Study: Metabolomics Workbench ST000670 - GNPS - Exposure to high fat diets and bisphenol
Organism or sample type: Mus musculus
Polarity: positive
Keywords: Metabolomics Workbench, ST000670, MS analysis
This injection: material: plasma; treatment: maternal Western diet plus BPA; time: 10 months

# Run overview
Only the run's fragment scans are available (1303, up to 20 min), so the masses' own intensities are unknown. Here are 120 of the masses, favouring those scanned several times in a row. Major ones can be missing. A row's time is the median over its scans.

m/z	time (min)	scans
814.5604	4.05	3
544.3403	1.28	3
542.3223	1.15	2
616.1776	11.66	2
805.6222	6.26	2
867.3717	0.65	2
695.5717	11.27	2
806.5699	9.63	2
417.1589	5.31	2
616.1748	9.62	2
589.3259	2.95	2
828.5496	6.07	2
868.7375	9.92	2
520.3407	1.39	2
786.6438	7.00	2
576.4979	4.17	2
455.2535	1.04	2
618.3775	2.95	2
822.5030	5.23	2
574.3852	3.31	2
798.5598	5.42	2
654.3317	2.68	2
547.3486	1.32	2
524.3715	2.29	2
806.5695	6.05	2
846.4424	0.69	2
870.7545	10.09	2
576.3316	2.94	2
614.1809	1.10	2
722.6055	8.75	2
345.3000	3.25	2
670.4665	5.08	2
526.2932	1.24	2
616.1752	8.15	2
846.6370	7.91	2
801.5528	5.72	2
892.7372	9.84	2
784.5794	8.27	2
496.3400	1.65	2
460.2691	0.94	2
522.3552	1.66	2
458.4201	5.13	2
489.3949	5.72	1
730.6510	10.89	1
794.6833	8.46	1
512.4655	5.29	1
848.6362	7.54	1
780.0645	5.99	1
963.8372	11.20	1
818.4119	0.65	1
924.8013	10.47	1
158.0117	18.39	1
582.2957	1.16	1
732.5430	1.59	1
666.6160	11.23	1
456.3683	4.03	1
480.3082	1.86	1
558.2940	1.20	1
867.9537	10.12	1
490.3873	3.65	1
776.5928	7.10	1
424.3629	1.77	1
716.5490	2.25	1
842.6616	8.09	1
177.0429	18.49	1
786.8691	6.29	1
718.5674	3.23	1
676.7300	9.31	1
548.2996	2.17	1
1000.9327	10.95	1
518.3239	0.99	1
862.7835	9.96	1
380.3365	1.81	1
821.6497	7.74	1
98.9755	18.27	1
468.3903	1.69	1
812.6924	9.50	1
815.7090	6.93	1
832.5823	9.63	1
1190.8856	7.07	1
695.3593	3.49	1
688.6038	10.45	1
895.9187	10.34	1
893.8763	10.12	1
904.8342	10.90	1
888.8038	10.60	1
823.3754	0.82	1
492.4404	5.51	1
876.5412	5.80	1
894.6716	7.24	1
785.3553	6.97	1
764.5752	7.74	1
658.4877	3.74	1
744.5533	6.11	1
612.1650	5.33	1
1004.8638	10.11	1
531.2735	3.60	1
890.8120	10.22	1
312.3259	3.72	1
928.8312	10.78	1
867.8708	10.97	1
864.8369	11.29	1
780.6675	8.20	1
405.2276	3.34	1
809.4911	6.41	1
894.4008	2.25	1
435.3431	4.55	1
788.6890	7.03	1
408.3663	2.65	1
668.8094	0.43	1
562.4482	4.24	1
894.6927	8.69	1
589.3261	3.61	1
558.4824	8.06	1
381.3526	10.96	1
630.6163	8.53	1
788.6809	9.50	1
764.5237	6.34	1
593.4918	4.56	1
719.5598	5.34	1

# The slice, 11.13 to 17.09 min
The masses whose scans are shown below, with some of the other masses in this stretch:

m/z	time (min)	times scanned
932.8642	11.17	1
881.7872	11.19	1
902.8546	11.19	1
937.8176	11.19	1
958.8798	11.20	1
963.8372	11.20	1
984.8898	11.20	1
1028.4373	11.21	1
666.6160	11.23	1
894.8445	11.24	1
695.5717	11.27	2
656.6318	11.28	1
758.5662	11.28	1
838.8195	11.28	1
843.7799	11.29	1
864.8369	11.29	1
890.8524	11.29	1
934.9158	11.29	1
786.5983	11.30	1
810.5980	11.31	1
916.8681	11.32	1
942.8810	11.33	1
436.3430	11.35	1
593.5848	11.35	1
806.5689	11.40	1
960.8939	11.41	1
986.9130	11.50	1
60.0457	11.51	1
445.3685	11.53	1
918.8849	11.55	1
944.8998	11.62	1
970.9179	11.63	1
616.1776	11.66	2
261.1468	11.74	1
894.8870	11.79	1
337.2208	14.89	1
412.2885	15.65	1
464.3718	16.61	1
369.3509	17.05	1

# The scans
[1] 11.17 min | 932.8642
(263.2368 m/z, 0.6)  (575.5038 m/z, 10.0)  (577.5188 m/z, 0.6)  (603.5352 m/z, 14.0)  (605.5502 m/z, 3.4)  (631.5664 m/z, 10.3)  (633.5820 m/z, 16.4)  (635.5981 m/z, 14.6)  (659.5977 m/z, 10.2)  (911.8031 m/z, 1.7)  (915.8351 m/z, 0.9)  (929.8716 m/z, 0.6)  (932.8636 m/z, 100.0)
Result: Level 3: TG 56:2 | C59H110O6 | [M+NH4]+.
Fragment ions:
  575.5038 C37H67O4+
  603.5352 C39H71O4+
  605.5502 C39H73O4+
  631.5664 C41H75O4+
  633.5820 C41H77O4+
  635.5981 C41H79O4+
  659.5977 C43H79O4+
  915.8351 C59H111O6+ loss of NH3
  932.8636 precursor

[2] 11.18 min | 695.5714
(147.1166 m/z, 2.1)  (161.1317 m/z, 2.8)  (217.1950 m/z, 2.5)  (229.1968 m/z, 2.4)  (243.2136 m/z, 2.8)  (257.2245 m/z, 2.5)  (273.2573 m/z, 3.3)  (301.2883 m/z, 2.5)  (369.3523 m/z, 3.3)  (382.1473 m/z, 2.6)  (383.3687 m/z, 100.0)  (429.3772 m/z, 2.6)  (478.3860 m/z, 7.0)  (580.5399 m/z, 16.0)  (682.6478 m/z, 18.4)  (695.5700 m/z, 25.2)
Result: Probably CE 20:4, C47H76O2, as [M+Na]+. A better scan would help confirm this.
Fragment ions:
  383.3687 C28H47+
  695.5700 precursor

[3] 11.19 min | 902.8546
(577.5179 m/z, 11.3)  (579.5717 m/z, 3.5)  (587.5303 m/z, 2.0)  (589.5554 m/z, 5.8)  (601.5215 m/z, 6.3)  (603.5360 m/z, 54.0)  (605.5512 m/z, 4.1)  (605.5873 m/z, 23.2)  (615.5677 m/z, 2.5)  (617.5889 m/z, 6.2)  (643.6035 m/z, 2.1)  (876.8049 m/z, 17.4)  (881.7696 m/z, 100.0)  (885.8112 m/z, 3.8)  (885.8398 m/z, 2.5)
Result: Ion formula probably C58H112NO5+.

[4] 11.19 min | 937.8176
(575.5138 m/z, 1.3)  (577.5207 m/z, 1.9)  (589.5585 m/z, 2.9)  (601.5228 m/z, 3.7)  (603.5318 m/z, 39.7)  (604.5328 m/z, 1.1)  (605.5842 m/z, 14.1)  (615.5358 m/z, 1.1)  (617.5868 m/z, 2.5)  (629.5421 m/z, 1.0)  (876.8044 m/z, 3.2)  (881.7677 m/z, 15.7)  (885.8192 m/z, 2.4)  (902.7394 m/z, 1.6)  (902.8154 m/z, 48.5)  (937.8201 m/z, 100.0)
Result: Elutes with scan 1, and the two masses fit one molecule, C59H110O6, as [M+NH4]+ there and [M+Na]+ here. So this ion is probably C59H110NaO6+.

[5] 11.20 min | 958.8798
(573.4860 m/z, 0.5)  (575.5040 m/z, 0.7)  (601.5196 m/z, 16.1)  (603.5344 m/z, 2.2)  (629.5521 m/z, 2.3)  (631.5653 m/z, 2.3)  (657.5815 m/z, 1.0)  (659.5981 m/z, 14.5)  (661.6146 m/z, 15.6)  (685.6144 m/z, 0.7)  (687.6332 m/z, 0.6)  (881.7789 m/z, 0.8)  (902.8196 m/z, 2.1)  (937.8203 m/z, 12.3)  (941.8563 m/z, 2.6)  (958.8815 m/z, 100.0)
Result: Lipid: TG 58:3 (C61H112O6, [M+NH4]+).
Fragment ions:
  575.5040 C37H67O4+
  601.5196 C39H69O4+
  603.5344 C39H71O4+
  629.5521 C41H73O4+
  631.5653 C41H75O4+
  657.5815 C43H77O4+
  659.5981 C43H79O4+
  661.6146 C43H81O4+
  685.6144 C45H81O4+
  902.8196 C57H108NO6+ loss of C4H8
  941.8563 C61H113O6+ loss of NH3
  958.8815 precursor

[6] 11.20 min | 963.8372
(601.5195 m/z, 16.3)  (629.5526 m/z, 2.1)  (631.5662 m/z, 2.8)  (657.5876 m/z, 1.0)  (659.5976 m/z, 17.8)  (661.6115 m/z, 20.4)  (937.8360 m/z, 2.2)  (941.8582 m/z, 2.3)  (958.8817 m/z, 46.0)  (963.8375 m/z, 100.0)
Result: Elutes with scan 5, and the two masses fit one molecule, C61H112O6, as [M+NH4]+ there and [M+Na]+ here. The ion is then C61H112NaO6+.

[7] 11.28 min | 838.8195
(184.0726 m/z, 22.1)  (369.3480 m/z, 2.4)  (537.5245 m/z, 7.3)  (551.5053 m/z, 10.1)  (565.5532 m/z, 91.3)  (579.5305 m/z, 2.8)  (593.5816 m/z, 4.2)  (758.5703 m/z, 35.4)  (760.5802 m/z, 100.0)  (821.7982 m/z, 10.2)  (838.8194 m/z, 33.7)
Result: The ion is C53H108NO5+. A better scan would help confirm this.

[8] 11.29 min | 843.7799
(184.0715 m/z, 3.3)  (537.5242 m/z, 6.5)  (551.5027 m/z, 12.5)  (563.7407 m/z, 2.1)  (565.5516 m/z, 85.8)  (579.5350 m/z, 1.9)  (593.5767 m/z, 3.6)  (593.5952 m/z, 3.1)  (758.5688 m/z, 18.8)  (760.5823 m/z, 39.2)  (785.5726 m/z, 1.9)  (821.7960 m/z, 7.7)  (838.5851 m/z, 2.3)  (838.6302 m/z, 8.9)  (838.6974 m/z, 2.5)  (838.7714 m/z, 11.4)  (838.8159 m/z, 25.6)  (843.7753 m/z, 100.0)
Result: The ion is C53H104NaO5+. This ion alone may not settle the call.

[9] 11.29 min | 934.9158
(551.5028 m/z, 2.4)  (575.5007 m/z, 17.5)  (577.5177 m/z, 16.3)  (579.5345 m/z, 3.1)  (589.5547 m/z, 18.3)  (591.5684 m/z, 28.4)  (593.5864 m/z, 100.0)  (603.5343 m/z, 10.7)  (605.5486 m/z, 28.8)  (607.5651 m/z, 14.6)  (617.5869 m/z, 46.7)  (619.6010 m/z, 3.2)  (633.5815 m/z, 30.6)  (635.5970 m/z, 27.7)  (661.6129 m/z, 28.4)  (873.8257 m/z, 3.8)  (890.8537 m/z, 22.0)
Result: Ion formula probably C60H120NO5+.

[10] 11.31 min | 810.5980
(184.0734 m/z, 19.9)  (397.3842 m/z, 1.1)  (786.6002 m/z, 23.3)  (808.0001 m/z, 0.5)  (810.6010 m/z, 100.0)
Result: Ion formula probably C46H85NO8P+.

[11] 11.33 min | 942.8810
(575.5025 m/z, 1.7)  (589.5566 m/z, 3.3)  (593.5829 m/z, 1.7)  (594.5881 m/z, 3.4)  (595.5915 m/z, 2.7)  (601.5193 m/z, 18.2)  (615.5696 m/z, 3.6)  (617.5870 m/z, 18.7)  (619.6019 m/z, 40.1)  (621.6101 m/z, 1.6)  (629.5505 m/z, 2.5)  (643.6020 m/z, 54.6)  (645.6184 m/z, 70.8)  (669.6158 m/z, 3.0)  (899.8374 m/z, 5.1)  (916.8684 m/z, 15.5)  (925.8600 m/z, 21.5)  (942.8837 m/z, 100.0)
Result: Ion formula probably C61H116NO5+.
Fragment ions:
  589.5566 C39H73O3+
  601.5193 C39H69O4+
  615.5696 C41H75O3+
  617.5870 C41H77O3+
  619.6019 C41H79O3+
  643.6020 C43H79O3+
  645.6184 C43H81O3+
  669.6158 C45H81O3+
  899.8374 C59H111O5+ loss of C2H5N
  916.8684 C59H114NO5+ loss of C2H2
  925.8600 C61H113O5+ loss of NH3
  942.8837 precursor

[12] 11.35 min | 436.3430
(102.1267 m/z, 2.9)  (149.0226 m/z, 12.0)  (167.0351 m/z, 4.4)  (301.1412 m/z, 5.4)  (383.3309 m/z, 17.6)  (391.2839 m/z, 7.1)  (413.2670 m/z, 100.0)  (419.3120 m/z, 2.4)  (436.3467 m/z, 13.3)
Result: The ion is C26H46NO4+. A better scan would help confirm this. Much of the strong signal is not assigned to this ion.

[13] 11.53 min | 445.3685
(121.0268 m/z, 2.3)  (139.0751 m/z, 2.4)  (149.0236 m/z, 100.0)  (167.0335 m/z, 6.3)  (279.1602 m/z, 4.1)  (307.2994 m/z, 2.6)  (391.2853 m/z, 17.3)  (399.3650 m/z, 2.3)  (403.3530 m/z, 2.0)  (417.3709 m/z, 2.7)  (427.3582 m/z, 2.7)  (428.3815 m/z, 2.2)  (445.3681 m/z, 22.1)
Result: Ion formula probably C29H49O3+.
Fragment ions:
  149.0236 C8H5O3+
  445.3681 precursor

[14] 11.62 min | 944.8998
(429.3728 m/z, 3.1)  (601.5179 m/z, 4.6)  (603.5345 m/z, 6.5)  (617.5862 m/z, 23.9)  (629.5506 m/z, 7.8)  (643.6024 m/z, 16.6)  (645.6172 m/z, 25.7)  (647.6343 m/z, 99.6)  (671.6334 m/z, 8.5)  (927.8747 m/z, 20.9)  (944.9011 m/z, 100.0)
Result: Ion formula probably C61H118NO5+.
Fragment ions:
  603.5345 C39H71O4+
  617.5862 C41H77O3+
  643.6024 C43H79O3+
  645.6172 C43H81O3+
  647.6343 C43H83O3+
  671.6334 C45H83O3+
  927.8747 C61H115O5+ loss of NH3
  944.9011 precursor

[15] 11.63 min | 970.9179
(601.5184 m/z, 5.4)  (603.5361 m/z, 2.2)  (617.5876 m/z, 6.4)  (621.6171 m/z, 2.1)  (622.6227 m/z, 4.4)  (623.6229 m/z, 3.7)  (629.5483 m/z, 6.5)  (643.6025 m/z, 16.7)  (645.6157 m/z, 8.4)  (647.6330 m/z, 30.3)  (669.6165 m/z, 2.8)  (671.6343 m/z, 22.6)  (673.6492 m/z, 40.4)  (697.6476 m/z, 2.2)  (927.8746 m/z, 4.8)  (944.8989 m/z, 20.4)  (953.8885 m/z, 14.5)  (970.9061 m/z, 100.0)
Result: Ion formula probably C63H120NO5+.
Fragment ions:
  601.5184 C39H69O4+
  603.5361 C39H71O4+
  617.5876 C41H77O3+
  621.6171 C41H81O3+
  629.5483 C41H73O4+
  643.6025 C43H79O3+
  645.6157 C43H81O3+
  647.6330 C43H83O3+
  669.6165 C45H81O3+
  671.6343 C45H83O3+
  673.6492 C45H85O3+
  697.6476 C47H85O3+
  927.8746 C61H115O5+ loss of C2H5N
  944.8989 C61H118NO5+ loss of C2H2
  953.8885 C63H117O5+ loss of NH3
  970.9061 precursor

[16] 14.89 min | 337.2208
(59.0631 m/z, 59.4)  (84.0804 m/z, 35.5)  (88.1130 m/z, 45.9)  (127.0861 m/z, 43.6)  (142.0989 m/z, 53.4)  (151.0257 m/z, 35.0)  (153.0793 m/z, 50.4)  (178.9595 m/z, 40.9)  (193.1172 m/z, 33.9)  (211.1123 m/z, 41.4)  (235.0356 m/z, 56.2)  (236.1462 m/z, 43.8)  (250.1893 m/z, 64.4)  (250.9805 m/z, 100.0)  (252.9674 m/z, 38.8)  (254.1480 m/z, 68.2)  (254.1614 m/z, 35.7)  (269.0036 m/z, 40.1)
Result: Low-mass fragments fit 88.1130 C5H14N+, 84.0804 C5H10N+. No confident formula. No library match.

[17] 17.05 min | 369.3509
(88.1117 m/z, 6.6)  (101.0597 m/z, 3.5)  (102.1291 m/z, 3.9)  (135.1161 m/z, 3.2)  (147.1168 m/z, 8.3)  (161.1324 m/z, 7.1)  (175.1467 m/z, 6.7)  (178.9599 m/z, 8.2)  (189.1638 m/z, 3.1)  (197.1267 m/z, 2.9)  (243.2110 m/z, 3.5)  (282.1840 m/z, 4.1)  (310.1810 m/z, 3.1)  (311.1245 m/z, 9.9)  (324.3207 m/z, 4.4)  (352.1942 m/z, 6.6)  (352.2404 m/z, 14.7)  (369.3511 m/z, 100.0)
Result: Low-mass fragments fit 161.1324 C12H17+, 147.1168 C11H15+, 88.1117 C5H14N+. No confident formula. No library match.

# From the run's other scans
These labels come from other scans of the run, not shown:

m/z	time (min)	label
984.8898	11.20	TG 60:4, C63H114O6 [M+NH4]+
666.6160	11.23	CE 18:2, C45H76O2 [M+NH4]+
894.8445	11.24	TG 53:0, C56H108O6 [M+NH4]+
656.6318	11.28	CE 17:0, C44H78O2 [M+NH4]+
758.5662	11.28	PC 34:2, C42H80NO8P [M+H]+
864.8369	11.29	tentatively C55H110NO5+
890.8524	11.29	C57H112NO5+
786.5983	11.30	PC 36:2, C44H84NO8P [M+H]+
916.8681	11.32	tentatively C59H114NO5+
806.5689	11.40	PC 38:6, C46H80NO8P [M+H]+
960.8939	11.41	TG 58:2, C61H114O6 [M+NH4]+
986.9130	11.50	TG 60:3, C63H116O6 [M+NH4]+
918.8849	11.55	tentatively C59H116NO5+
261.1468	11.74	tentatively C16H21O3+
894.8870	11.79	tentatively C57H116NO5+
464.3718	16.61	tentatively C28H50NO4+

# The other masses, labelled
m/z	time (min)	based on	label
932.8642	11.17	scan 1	TG 56:2, C59H110O6 [M+NH4]+
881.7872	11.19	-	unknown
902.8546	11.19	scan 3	tentatively C58H112NO5+
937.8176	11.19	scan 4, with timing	probably [M+Na]+ of the molecule that gives 932.8642 (TG 56:2)
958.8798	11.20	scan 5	TG 58:3, C61H112O6 [M+NH4]+
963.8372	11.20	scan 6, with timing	probably [M+Na]+ of the molecule that gives 958.8798 (TG 58:3)
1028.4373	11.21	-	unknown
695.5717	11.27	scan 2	likely CE 20:4, C47H76O2 [M+Na]+
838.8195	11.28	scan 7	probably C53H108NO5+
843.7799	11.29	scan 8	probably C53H104NaO5+
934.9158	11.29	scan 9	tentatively C60H120NO5+
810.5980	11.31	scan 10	tentatively C46H85NO8P+
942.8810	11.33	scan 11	tentatively C61H116NO5+
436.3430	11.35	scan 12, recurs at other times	probably C26H46NO4+ (the spectrum may be mixed) (perhaps background, or a peak's tail)
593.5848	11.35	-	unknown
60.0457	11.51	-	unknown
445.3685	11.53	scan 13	tentatively C29H49O3+
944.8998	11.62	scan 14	tentatively C61H118NO5+
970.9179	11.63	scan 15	tentatively C63H120NO5+
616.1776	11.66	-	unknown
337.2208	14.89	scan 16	unknown
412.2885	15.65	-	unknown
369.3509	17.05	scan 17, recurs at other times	unknown (perhaps background, or a peak's tail)

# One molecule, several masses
- At 11.17 min, 2 masses probably come from one molecule, TG 56:2 (C59H110O6): 932.8642 [M+NH4]+ and 937.8176 [M+Na]+.
- At 11.20 min, 2 masses probably come from one molecule, TG 58:3 (C61H112O6): 958.8798 [M+NH4]+ and 963.8372 [M+Na]+.